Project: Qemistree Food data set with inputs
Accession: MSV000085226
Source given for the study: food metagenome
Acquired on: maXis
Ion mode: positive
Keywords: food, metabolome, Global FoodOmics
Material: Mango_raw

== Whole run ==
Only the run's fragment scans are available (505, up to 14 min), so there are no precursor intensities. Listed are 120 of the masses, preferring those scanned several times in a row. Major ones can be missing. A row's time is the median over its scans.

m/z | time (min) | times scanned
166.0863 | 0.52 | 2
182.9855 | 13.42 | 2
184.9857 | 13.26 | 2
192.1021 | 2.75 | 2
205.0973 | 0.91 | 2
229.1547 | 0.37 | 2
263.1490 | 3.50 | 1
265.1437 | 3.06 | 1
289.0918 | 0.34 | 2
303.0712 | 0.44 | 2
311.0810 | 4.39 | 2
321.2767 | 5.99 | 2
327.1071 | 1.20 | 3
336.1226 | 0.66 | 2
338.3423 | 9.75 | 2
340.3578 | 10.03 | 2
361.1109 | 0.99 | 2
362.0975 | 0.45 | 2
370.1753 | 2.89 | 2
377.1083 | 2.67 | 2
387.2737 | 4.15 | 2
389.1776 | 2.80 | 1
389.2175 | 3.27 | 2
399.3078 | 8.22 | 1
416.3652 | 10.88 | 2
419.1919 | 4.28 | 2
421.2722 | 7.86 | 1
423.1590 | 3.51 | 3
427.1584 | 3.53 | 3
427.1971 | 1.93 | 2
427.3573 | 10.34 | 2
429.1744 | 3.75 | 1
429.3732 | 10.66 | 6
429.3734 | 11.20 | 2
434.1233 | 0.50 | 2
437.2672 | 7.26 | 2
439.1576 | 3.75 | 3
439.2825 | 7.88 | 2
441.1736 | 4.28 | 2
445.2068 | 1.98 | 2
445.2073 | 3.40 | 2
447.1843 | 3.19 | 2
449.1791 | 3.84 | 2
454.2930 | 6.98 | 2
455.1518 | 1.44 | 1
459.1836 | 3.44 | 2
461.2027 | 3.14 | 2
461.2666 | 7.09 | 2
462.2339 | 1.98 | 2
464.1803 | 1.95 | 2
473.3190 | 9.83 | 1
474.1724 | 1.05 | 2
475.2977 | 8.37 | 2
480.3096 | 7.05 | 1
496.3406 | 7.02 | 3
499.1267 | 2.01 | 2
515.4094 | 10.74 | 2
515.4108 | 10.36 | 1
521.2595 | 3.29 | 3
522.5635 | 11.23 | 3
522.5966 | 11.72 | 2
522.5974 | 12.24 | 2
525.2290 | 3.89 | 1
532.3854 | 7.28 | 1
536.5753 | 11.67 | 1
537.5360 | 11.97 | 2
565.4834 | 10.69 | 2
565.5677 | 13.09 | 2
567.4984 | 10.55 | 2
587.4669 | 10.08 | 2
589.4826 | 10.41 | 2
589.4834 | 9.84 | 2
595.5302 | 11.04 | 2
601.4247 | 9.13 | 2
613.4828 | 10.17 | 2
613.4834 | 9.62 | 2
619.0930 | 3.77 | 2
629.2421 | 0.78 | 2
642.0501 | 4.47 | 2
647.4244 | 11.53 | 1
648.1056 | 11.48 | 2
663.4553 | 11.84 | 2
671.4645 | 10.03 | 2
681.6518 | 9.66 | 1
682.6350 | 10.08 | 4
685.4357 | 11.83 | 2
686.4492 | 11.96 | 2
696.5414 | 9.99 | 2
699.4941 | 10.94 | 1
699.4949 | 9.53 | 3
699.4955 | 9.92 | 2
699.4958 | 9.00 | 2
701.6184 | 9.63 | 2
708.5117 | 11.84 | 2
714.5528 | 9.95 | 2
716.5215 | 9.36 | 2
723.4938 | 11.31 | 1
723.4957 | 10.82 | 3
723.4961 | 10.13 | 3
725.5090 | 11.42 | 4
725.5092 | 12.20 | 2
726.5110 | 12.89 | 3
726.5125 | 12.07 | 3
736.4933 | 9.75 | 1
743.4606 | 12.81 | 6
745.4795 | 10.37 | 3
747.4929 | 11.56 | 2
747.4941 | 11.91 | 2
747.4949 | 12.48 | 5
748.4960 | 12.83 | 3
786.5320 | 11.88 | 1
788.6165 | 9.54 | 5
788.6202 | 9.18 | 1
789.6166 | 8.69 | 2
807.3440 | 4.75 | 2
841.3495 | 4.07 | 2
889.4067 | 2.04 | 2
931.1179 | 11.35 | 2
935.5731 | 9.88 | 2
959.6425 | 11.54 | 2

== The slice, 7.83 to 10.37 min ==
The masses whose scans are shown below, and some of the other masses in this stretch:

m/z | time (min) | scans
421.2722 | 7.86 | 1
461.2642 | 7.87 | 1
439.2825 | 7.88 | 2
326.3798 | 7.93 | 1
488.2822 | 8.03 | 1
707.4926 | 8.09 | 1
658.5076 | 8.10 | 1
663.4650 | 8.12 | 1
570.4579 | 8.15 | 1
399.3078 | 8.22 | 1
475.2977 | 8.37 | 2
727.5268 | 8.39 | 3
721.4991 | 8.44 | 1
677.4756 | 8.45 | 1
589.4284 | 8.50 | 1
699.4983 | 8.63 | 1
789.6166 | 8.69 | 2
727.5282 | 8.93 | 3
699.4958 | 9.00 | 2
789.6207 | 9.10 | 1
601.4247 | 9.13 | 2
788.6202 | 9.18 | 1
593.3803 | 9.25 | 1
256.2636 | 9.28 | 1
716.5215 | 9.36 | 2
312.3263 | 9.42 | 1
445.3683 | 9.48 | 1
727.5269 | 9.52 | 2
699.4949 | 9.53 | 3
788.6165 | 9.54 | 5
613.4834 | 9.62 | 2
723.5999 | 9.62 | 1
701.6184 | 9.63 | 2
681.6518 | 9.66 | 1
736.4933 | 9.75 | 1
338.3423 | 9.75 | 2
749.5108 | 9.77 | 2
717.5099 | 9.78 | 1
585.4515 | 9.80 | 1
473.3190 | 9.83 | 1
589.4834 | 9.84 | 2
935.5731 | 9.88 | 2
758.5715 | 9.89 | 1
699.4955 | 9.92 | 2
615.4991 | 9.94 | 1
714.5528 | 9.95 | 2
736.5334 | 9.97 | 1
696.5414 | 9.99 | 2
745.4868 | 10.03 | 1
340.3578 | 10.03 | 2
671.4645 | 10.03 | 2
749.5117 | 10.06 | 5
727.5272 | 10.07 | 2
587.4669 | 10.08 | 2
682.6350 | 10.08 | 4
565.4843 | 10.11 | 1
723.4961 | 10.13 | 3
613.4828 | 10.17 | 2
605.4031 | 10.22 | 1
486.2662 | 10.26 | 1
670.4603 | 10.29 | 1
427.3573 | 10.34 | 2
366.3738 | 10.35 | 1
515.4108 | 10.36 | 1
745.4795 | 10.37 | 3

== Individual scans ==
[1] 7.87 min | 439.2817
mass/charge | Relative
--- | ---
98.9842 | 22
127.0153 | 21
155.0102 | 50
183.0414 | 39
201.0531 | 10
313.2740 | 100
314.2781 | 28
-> [M+H]+ of C21H43O7P; a weak lead is CCCCCCCCCCCCCCCC(=O)OCC(O)COP(=O)(O)OCC or something close to it. Confidence 0.69. Class: Glycerophospholipids.
Peak formulas, by exact mass:
- 313.2740 C19H37O3+
- 201.0531 C5H14O6P+
- 183.0414 C5H12O5P+
- 155.0102 C3H8O5P+
- 127.0153 C2H8O4P+
- 98.9842 H4O4P+

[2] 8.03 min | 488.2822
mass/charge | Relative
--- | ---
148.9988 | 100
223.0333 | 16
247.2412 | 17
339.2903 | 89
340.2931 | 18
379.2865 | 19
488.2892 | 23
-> Ion formula C23H45NaO7P+; adduct and structure open. What was isolated is the M+1 isotope of that ion.

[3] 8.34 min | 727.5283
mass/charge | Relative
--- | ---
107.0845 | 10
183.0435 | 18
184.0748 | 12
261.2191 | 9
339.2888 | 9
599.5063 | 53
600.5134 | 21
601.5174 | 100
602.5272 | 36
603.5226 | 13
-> Likely formula C41H75O8P ([M+H]+, ion C41H76O8P+). Confidence 0.86.
Peak formulas, by exact mass:
- 602.5272 C39H70O4+•
- 601.5174 C39H69O4+
- 600.5134 C39H68O4+•
- 339.2888 C21H39O3+
- 183.0435 C12H7O2+

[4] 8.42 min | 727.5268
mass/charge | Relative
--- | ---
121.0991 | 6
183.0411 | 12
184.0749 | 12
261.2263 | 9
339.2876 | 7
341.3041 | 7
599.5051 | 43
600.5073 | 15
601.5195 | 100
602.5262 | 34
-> Likely formula C41H75O8P ([M+H]+, ion C41H76O8P+). Confidence 0.93. Class: Glycerophospholipids.
Peak formulas, by exact mass:
- 602.5262 C39H70O4+•
- 601.5195 C39H69O4+
- 599.5051 C39H67O4+
- 341.3041 C21H41O3+
- 183.0411 C5H12O5P+

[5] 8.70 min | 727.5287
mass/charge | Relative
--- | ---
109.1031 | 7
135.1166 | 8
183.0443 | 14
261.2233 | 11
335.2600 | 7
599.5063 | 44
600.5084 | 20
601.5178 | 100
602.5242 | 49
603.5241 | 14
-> Likely formula C41H75O8P ([M+H]+, ion C41H76O8P+).

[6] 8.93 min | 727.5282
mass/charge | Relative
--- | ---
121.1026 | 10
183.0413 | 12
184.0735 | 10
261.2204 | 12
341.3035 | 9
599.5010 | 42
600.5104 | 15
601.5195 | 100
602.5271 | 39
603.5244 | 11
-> Likely formula C41H75O8P ([M+H]+, ion C41H76O8P+). Confidence 0.94. Class: Glycerophospholipids.
Peak formulas, by exact mass:
- 602.5271 C39H70O4+•
- 601.5195 C39H69O4+
- 600.5104 C39H68O4+•
- 261.2204 C18H29O+
- 183.0413 C5H12O5P+

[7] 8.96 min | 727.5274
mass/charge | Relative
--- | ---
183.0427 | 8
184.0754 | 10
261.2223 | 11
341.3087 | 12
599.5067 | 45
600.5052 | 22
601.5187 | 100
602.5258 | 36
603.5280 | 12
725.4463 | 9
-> Likely formula C41H75O8P ([M+H]+, ion C41H76O8P+). Confidence 0.88.
Peak formulas, by exact mass:
- 602.5258 C39H70O4+•
- 601.5187 C39H69O4+
- 261.2223 C18H29O+
- 183.0427 C5H12O5P+

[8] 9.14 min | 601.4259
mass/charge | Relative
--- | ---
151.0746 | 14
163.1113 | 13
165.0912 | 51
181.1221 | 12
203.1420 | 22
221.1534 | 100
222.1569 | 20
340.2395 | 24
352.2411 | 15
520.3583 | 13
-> Best ion formula, uncertain: C40H57O4+. Confidence 0.79.
Peak formulas, by exact mass:
- 352.2411 C24H32O2+•
- 340.2395 C23H32O2+•
- 221.1534 C14H21O2+
- 181.1221 C11H17O2+
- 165.0912 C10H13O2+
- 163.1113 C11H15O+
- 151.0746 C9H11O2+

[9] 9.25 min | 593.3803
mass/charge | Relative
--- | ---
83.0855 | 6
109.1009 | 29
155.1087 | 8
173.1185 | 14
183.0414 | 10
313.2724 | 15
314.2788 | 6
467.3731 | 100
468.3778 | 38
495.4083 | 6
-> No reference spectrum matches. No formula scored well. Fragments with one fitting formula: 109.1009 C8H13+, 83.0855 C6H11+.

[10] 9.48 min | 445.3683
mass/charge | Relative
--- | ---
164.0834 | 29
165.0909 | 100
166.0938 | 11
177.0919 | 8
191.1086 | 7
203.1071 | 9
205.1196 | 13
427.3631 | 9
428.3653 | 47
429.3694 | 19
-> Likely formula C29H48O3 ([M+H]+, ion C29H49O3+). Confidence 0.86. Class: Prenol lipids.
Peak formulas, by exact mass:
- 428.3653 C29H48O2+•
- 203.1071 C13H15O2+
- 177.0919 C11H13O2+
- 165.0909 C10H13O2+
- 164.0834 C10H12O2+•
Candidates for C29H48O3 [M+H]+, with the chance of each:
- Cc1c(C)c2c(c(C)c1O)CC(=O)C(C)(CCCC(C)CCCC(C)CCCC(C)C)O2 0.17
- Cc1c(C)c2c(c(C)c1O)CCC(C)(CCCC(C)CCCC(C)CCCC1(C)CO1)O2 (in silico) 0.06
- not listed 0.77

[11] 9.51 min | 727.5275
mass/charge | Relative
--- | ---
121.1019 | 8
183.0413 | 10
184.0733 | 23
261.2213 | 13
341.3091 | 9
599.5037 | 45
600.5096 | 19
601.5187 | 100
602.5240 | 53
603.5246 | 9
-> Likely formula C41H75O8P ([M+H]+, ion C41H76O8P+). Confidence 0.93. Class: Glycerophospholipids.
Peak formulas, by exact mass:
- 601.5187 C39H69O4+
- 599.5037 C39H67O4+
- 261.2213 C18H29O+
- 183.0413 C5H12O5P+
- 121.1019 C9H13+

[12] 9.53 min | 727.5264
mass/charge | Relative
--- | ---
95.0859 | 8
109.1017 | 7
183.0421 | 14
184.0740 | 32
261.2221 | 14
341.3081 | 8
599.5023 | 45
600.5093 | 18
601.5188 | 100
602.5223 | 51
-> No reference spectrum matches. No formula scored well. Fragments with one fitting formula: 109.1017 C8H13+, 95.0859 C7H11+.

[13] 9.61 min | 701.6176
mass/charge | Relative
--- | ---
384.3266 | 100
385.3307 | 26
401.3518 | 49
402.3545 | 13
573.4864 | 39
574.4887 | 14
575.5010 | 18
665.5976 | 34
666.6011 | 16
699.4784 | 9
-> Best ion formula, uncertain: C44H81N2O4+. Confidence 0.52.
Peak formulas, by exact mass:
- 665.5976 C44H77N2O2+
- 573.4864 C37H65O4+
- 401.3518 C26H45N2O+
- 384.3266 C26H42NO+
Candidates for C44H80N2O4 [M+H]+, with the chance of each:
- CCCCCCC(O)CCCCCCCCCCC(=O)NCc1cccc(CNC(=O)CCCCCCCCCCC(O)CCCCCC)c1 0.14
- CCCCCCC(O)CCCCCCCCCCC(=O)NCc1ccc(CNC(=O)CCCCCCCCCCC(O)CCCCCC)cc1 0.08
- not listed 0.78

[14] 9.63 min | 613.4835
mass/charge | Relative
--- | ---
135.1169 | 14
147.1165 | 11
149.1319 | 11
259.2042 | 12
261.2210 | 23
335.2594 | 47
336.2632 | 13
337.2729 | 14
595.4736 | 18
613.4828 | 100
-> Likely formula C39H64O5 ([M+H]+, ion C39H65O5+). Confidence 0.95. Class: Glycerolipids.
Peak formulas, by exact mass:
- 613.4828 C39H65O5+ precursor
- 595.4736 C39H63O4+
- 337.2729 C21H37O3+
- 335.2594 C21H35O3+
- 261.2210 C18H29O+
- 149.1319 C11H17+
- 147.1165 C11H15+
- 135.1169 C10H15+

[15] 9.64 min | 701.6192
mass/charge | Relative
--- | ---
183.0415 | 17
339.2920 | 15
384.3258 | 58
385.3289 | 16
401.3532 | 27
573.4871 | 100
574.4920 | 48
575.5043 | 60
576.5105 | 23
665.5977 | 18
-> Best ion formula, uncertain: C44H81N2O4+. Confidence 0.52.
Peak formulas, by exact mass:
- 665.5977 C44H77N2O2+
- 575.5043 C37H67O4+
- 573.4871 C37H65O4+
- 401.3532 C26H45N2O+
- 384.3258 C26H42NO+
- 339.2920 C24H37N+•
Candidates for C44H80N2O4 [M+H]+, with the chance of each:
- CCCCCCC(O)CCCCCCCCCCC(=O)NCc1cccc(CNC(=O)CCCCCCCCCCC(O)CCCCCC)c1 0.14
- CCCCCCC(O)CCCCCCCCCCC(=O)NCc1ccc(CNC(=O)CCCCCCCCCCC(O)CCCCCC)cc1 0.08
- not listed 0.78

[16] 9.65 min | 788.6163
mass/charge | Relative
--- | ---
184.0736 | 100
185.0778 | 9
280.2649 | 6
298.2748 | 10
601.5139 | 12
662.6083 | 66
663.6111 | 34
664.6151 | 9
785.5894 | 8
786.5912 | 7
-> Level 3: PC 36:1 | C44H86NO8P | [M+H]+. Only the total of carbons and double bonds is known.
Peak formulas, by exact mass:
- 662.6083 C42H80NO4+
- 298.2748 C18H36NO2+
- 184.0736 C5H15NO4P+

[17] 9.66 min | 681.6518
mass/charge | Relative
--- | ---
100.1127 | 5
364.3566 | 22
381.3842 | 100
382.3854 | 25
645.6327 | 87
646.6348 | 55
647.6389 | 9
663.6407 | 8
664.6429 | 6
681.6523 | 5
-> [M+H]+ of C42H84N2O4; a weak lead is CCCCCCC(O)CCCCCCCCCCC(=O)NCCCCCCNC(=O)CCCCCCCCCCC(O)CCCCCC or something close to it.

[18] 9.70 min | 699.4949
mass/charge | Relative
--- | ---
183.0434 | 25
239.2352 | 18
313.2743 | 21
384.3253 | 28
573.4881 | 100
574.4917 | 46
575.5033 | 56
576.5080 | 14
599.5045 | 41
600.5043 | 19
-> Likely CCC=CCC=CCC=CCCCCCCCC(=O)OC(COC(=O)CCCCCCCCCCCCCCC)COP(=O)(O)OCC or a close isomer (C39H71O8P, [M+H]+). Confidence 0.88. Class: Glycerophospholipids.
Peak formulas, by exact mass:
- 599.5045 C39H67O4+
- 575.5033 C37H67O4+
- 573.4881 C37H65O4+
- 313.2743 C19H37O3+
- 183.0434 C12H7O2+
Candidates for C39H71O8P [M+H]+, with the chance of each:
- CCC=CCC=CCC=CCCCCCCCC(=O)OC(COC(=O)CCCCCCCCCCCCCCC)COP(=O)(O)OCC 0.31
- not listed 0.69

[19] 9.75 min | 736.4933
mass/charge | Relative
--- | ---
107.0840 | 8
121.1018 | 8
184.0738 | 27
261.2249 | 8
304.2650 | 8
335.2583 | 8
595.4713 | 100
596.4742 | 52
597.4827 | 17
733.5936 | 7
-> Ion formula C41H71NO8P+; adduct and structure open.

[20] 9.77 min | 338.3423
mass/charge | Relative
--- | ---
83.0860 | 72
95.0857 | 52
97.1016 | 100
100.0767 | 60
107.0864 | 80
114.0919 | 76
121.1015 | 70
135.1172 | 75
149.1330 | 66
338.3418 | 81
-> A weak lead: FA 22:1 amide, C22H43NO, [M+H]+. Confidence 0.51.
Peak formulas, by exact mass:
- 338.3418 C22H44NO+ precursor
- 149.1330 C11H17+
- 135.1172 C10H15+
- 121.1015 C9H13+
- 114.0919 C6H12NO+
- 107.0864 C8H11+
- 100.0767 C5H10NO+
- 97.1016 C7H13+
- 95.0857 C7H11+
- 83.0860 C6H11+

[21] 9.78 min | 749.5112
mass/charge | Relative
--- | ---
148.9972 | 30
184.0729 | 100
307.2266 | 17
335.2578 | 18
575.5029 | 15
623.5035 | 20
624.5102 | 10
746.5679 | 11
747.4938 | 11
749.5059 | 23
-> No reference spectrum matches. Tentative formulas, best first: C41H75NaO8P+ 0.20.

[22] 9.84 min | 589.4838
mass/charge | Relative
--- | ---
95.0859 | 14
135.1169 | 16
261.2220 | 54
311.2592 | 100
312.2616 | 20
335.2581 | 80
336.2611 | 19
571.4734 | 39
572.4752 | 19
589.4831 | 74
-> Ion formula C37H65O5+; adduct and structure open. Confidence 1.00. Class: Glycerolipids.
Peak formulas, by exact mass:
- 589.4831 C37H65O5+ precursor
- 571.4734 C37H63O4+
- 335.2581 C21H35O3+
- 311.2592 C19H35O3+
- 261.2220 C18H29O+
- 135.1169 C10H15+
- 95.0859 C7H11+

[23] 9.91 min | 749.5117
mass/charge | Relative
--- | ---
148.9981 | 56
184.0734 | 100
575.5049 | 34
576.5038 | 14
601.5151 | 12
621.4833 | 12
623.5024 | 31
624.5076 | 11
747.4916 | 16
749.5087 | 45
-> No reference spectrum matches. Tentative formulas, best first: C41H75NaO8P+ 0.08.

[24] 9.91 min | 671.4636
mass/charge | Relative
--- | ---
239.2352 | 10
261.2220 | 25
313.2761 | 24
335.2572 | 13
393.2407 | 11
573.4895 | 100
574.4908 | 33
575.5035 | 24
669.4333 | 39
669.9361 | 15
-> Best ion formula, uncertain: C37H68O8P+. The call may need more than this one scan. Confidence 0.71.
Peak formulas, by exact mass:
- 575.5035 C37H67O4+
- 573.4895 C37H65O4+
- 393.2407 C19H38O6P+
- 335.2572 C21H35O3+
- 261.2220 C18H29O+

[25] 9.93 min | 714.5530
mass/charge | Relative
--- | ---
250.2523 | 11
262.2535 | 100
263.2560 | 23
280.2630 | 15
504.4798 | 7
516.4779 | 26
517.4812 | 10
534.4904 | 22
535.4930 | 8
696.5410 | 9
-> A weak lead: HexCer 34:2;O3, C40H75NO9, [M+H]+. Confidence 0.53.
Peak formulas, by exact mass:
- 696.5410 C40H74NO8+
- 534.4904 C34H64NO3+
- 516.4779 C34H62NO2+
- 504.4798 C33H62NO2+
- 280.2630 C18H34NO+
- 262.2535 C18H32N+
- 250.2523 C17H32N+

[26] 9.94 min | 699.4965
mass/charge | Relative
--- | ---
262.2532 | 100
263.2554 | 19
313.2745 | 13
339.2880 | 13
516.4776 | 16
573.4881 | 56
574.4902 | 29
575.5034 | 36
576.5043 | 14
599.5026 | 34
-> Ion formula C39H72O8P+; adduct and structure open.

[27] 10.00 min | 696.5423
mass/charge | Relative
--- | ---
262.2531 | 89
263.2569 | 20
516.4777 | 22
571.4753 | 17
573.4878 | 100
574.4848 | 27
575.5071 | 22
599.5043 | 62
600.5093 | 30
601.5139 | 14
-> Appears at about the same time as scan 25, and together they fit one molecule, C40H75NO9, as [M+H]+ there and [M+H-H2O]+ here. So this ion is probably C40H74NO8+.
Peak formulas, by exact mass:
- 599.5043 C39H67O4+
- 574.4848 C36H64NO4+
- 573.4878 C37H65O4+
- 516.4777 C34H62NO2+
- 262.2531 C18H32N+

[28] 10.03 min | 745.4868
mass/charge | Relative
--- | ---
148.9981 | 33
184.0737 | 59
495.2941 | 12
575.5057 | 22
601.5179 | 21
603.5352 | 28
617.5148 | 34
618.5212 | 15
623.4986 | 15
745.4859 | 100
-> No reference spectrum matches. No formula scored well.

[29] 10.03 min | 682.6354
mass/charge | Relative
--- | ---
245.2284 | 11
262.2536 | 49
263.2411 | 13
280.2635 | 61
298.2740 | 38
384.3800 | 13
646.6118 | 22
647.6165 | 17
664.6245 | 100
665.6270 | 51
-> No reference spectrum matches. No formula scored well. Precursor loses H2O to 664.6245.

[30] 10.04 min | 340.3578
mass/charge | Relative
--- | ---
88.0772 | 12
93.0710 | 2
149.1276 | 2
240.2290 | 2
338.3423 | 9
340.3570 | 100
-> Best ion formula, uncertain: C22H46NO+.

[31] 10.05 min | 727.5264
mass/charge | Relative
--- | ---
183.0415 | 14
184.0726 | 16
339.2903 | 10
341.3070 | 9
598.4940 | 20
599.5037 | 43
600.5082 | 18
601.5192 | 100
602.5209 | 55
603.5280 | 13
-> Likely formula C41H75O8P ([M+H]+, ion C41H76O8P+). Confidence 0.89.
Peak formulas, by exact mass:
- 601.5192 C39H69O4+
- 599.5037 C39H67O4+
- 598.4940 C39H66O4+•
- 339.2903 C21H39O3+
- 183.0415 C5H12O5P+

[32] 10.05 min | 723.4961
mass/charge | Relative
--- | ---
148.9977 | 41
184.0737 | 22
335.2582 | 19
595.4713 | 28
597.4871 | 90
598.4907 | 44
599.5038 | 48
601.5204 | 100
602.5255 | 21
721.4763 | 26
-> [M+H]+ of C41H71O8P; a weak lead is CCC=CCC=CCC=CCCCCCCCC(=O)OC(COC(=O)CCCCCCCC=CCC=CCCCCC)COP(=O)(O)OCC or something close to it. Confidence 0.51.
Peak formulas, by exact mass:
- 601.5204 C39H69O4+
- 599.5038 C39H67O4+
- 335.2582 C21H35O3+
Candidates for C41H71O8P [M+H]+, with the chance of each:
- CCC=CCC=CCC=CCCCCCCCC(=O)OC(COC(=O)CCCCCCCC=CCC=CCCCCC)COP(=O)(O)OCC 0.33
- CCC=CCC=CCC=CCCCCCCCCCC(=O)OC(COC(=O)CCCCCCCC=CCC=CCCC)COP(=O)(O)OCC 0.06
- not listed 0.61

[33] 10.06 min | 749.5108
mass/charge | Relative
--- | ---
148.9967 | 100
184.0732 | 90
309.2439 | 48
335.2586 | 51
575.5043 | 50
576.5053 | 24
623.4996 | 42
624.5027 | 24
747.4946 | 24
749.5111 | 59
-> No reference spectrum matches. No formula scored well.

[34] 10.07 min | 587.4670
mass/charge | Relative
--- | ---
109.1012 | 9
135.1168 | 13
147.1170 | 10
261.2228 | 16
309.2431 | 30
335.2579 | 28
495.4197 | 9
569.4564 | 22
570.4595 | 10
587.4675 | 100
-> Best ion formula, uncertain: C37H63O5+.
Peak formulas, by exact mass:
- 587.4675 C37H63O5+ precursor
- 569.4564 C37H61O4+
- 495.4197 C34H55O2+
- 335.2579 C21H35O3+
- 309.2431 C19H33O3+
- 147.1170 C11H15+
- 135.1168 C10H15+
- 109.1012 C8H13+

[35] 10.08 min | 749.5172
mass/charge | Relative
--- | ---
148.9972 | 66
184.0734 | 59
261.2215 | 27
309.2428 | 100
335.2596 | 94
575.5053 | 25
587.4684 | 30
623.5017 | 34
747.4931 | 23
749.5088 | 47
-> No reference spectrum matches. No formula scored well.

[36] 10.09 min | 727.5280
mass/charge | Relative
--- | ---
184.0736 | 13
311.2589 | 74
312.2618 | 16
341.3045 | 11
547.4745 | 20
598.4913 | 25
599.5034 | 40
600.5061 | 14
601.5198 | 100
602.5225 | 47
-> Likely formula C41H75O8P ([M+H]+, ion C41H76O8P+). Confidence 0.86.
Peak formulas, by exact mass:
- 601.5198 C39H69O4+
- 599.5034 C39H67O4+
- 547.4745 C35H63O4+
- 341.3045 C21H41O3+
- 311.2589 C19H35O3+

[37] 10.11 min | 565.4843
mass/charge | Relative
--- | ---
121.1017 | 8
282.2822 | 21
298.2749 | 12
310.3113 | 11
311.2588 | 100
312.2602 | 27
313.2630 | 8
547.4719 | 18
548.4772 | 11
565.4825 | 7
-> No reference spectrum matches. Tentative formulas, best first: C35H65O5+ 0.75. If right, neutral C35H64O5, [M+H]+. If C35H65O5+: assigned product ions: 547.4719 C35H63O4+, 311.2588 C19H35O3+, 121.1017 C9H13+.

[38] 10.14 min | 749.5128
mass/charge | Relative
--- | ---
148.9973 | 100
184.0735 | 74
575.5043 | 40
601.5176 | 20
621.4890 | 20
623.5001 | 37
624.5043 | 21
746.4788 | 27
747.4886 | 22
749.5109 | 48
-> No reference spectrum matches. No formula scored well.

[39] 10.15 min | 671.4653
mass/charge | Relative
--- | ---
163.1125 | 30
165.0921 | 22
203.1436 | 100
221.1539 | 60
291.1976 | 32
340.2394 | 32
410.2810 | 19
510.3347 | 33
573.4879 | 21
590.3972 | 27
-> Best ion formula, uncertain: C37H68O8P+. The call may need more than this one scan. Confidence 0.68.
Peak formulas, by exact mass:
- 573.4879 C37H65O4+
- 340.2394 C23H32O2+•
- 221.1539 C14H21O2+
- 203.1436 C14H19O+
- 165.0921 C10H13O2+
- 163.1125 C11H15O+

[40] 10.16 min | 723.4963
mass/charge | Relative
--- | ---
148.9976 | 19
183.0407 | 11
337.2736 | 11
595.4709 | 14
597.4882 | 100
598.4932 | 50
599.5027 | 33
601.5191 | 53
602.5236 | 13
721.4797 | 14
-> [M+H]+ of C41H71O8P; a weak lead is CCC=CCC=CCC=CCCCCCCCC(=O)OC(COC(=O)CCCCCCCC=CCC=CCCCCC)COP(=O)(O)OCC or something close to it. Confidence 0.51.
Peak formulas, by exact mass:
- 601.5191 C39H69O4+
- 599.5027 C39H67O4+
- 597.4882 C39H65O4+
- 337.2736 C21H37O3+
Candidates for C41H71O8P [M+H]+, with the chance of each:
- CCC=CCC=CCC=CCCCCCCCC(=O)OC(COC(=O)CCCCCCCC=CCC=CCCCCC)COP(=O)(O)OCC 0.34
- CCC=CCC=CCC=CCCCCCCCCCC(=O)OC(COC(=O)CCCCCCCC=CCC=CCCC)COP(=O)(O)OCC 0.06
- not listed 0.60

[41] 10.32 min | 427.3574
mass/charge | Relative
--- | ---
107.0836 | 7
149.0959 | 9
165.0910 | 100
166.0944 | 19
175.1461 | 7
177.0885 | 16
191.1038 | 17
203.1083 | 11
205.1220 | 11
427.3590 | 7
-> Ion formula C29H47O2+; adduct and structure open. Confidence 0.98. Class: Prenol lipids. This scan alone may not settle the call.
Peak formulas, by exact mass:
- 427.3590 C29H47O2+ precursor
- 205.1220 C13H17O2+
- 165.0910 C10H13O2+
- 149.0959 C10H13O+
Candidates for C29H46O2 [M+H]+, with the chance of each:
- CC(C)=CCCC(C)=CCCC(C)CCCC1(C)CCc2c(C)c(O)c(C)c(C)c2O1 0.42
- CC(C)=CCCC(C)=CCCC(C)=CCCC(C)CCc1c(C)c(O)c(C)c(C)c1O 0.06
- not listed 0.52

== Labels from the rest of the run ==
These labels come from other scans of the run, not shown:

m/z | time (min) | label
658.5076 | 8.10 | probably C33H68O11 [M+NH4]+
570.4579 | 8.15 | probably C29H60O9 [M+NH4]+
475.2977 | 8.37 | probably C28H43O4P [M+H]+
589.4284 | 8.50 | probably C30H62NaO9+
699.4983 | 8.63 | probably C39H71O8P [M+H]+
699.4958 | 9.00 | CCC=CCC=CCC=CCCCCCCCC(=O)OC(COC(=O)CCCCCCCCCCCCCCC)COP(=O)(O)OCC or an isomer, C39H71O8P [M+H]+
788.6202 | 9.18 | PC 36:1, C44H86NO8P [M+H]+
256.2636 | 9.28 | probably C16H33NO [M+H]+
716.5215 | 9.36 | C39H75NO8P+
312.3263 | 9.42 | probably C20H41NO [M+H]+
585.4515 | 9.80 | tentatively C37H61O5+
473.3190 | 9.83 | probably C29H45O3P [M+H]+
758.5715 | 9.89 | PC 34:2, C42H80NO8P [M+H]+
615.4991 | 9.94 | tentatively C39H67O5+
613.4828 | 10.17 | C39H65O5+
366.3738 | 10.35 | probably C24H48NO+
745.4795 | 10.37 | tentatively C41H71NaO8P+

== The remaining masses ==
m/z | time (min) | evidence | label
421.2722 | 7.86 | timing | probably [M+H-H2O]+ of the molecule that gives 439.2825 (tentatively CCCCCCCCCCCCCCCC(=O)OCC(O)COP(=O)(O)OCC or an isomer)
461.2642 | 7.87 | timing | probably [M+Na]+ of the molecule that gives 439.2825 (tentatively CCCCCCCCCCCCCCCC(=O)OCC(O)COP(=O)(O)OCC or an isomer)
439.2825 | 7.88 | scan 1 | tentatively CCCCCCCCCCCCCCCC(=O)OCC(O)COP(=O)(O)OCC or an isomer, C21H43O7P [M+H]+
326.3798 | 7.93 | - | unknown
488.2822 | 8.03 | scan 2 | perhaps an isotope peak of C23H45NaO7P+
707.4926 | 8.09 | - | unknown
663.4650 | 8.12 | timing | probably [M+Na]+ of the molecule that gives 658.5076 (C33H68O11)
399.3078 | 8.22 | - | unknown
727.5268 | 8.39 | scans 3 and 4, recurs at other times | probably C41H75O8P [M+H]+ (perhaps background, or a peak's tail)
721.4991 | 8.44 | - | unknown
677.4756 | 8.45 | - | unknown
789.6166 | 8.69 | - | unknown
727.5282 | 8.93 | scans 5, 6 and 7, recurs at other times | probably C41H75O8P [M+H]+ (perhaps background, or a peak's tail)
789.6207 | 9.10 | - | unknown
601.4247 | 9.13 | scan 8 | tentatively C40H57O4+
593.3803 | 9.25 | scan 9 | unknown
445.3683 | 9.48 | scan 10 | probably C29H48O3 [M+H]+
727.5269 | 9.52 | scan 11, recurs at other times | probably C41H75O8P [M+H]+ (perhaps background, or a peak's tail)
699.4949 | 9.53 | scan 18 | likely CCC=CCC=CCC=CCCCCCCCC(=O)OC(COC(=O)CCCCCCCCCCCCCCC)COP(=O)(O)OCC or an isomer, C39H71O8P [M+H]+
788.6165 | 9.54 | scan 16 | PC 36:1, C44H86NO8P [M+H]+
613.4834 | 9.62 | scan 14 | probably C39H64O5 [M+H]+
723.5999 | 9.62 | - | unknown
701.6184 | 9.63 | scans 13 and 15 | tentatively C44H81N2O4+
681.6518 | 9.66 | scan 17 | tentatively CCCCCCC(O)CCCCCCCCCCC(=O)NCCCCCCNC(=O)CCCCCCCCCCC(O)CCCCCC or an isomer, C42H84N2O4 [M+H]+, usually a lab contaminant
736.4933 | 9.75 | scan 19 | probably C41H71NO8P+
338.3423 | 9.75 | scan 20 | tentatively FA 22:1 amide, C22H43NO [M+H]+, usually a lab contaminant
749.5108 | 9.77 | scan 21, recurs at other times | unknown (perhaps background, or a peak's tail)
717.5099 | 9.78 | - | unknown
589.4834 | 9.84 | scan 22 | C37H65O5+
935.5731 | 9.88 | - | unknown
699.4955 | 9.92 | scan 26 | probably C39H72O8P+
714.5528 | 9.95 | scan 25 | tentatively HexCer 34:2;O3, C40H75NO9 [M+H]+
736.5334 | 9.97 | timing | probably [M+Na]+ of the molecule that gives 714.5528 (tentatively HexCer 34:2;O3)
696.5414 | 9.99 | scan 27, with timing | probably [M+H-H2O]+ of the molecule that gives 714.5528 (tentatively HexCer 34:2;O3)
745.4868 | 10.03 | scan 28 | unknown
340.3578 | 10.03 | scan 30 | tentatively C22H46NO+
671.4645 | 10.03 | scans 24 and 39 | tentatively C37H68O8P+
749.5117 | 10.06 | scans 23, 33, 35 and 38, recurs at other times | unknown (perhaps background, or a peak's tail)
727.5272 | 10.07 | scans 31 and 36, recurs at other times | probably C41H75O8P [M+H]+ (perhaps background, or a peak's tail)
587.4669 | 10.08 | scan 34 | tentatively C37H63O5+
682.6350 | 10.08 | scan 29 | unknown
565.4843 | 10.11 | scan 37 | unknown
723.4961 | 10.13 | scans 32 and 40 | tentatively CCC=CCC=CCC=CCCCCCCCC(=O)OC(COC(=O)CCCCCCCC=CCC=CCCCCC)COP(=O)(O)OCC or an isomer, C41H71O8P [M+H]+
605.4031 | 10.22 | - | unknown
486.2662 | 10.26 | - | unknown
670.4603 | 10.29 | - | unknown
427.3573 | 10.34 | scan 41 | probably C29H47O2+
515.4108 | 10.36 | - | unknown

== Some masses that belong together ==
- At 7.88 min, 3 masses probably come from one molecule, tentatively CCCCCCCCCCCCCCCC(=O)OCC(O)COP(=O)(O)OCC or an isomer (C21H43O7P): 439.2825 [M+H]+, 461.2642 [M+Na]+ and 421.2722 [M+H-H2O]+.
- At 8.10 min, 2 masses probably come from one molecule, C33H68O11: 658.5076 [M+NH4]+ and 663.4650 [M+Na]+.
- At 9.95 min, 3 masses probably come from one molecule, tentatively HexCer 34:2;O3 (C40H75NO9): 714.5528 [M+H]+, 736.5334 [M+Na]+ and 696.5414 [M+H-H2O]+.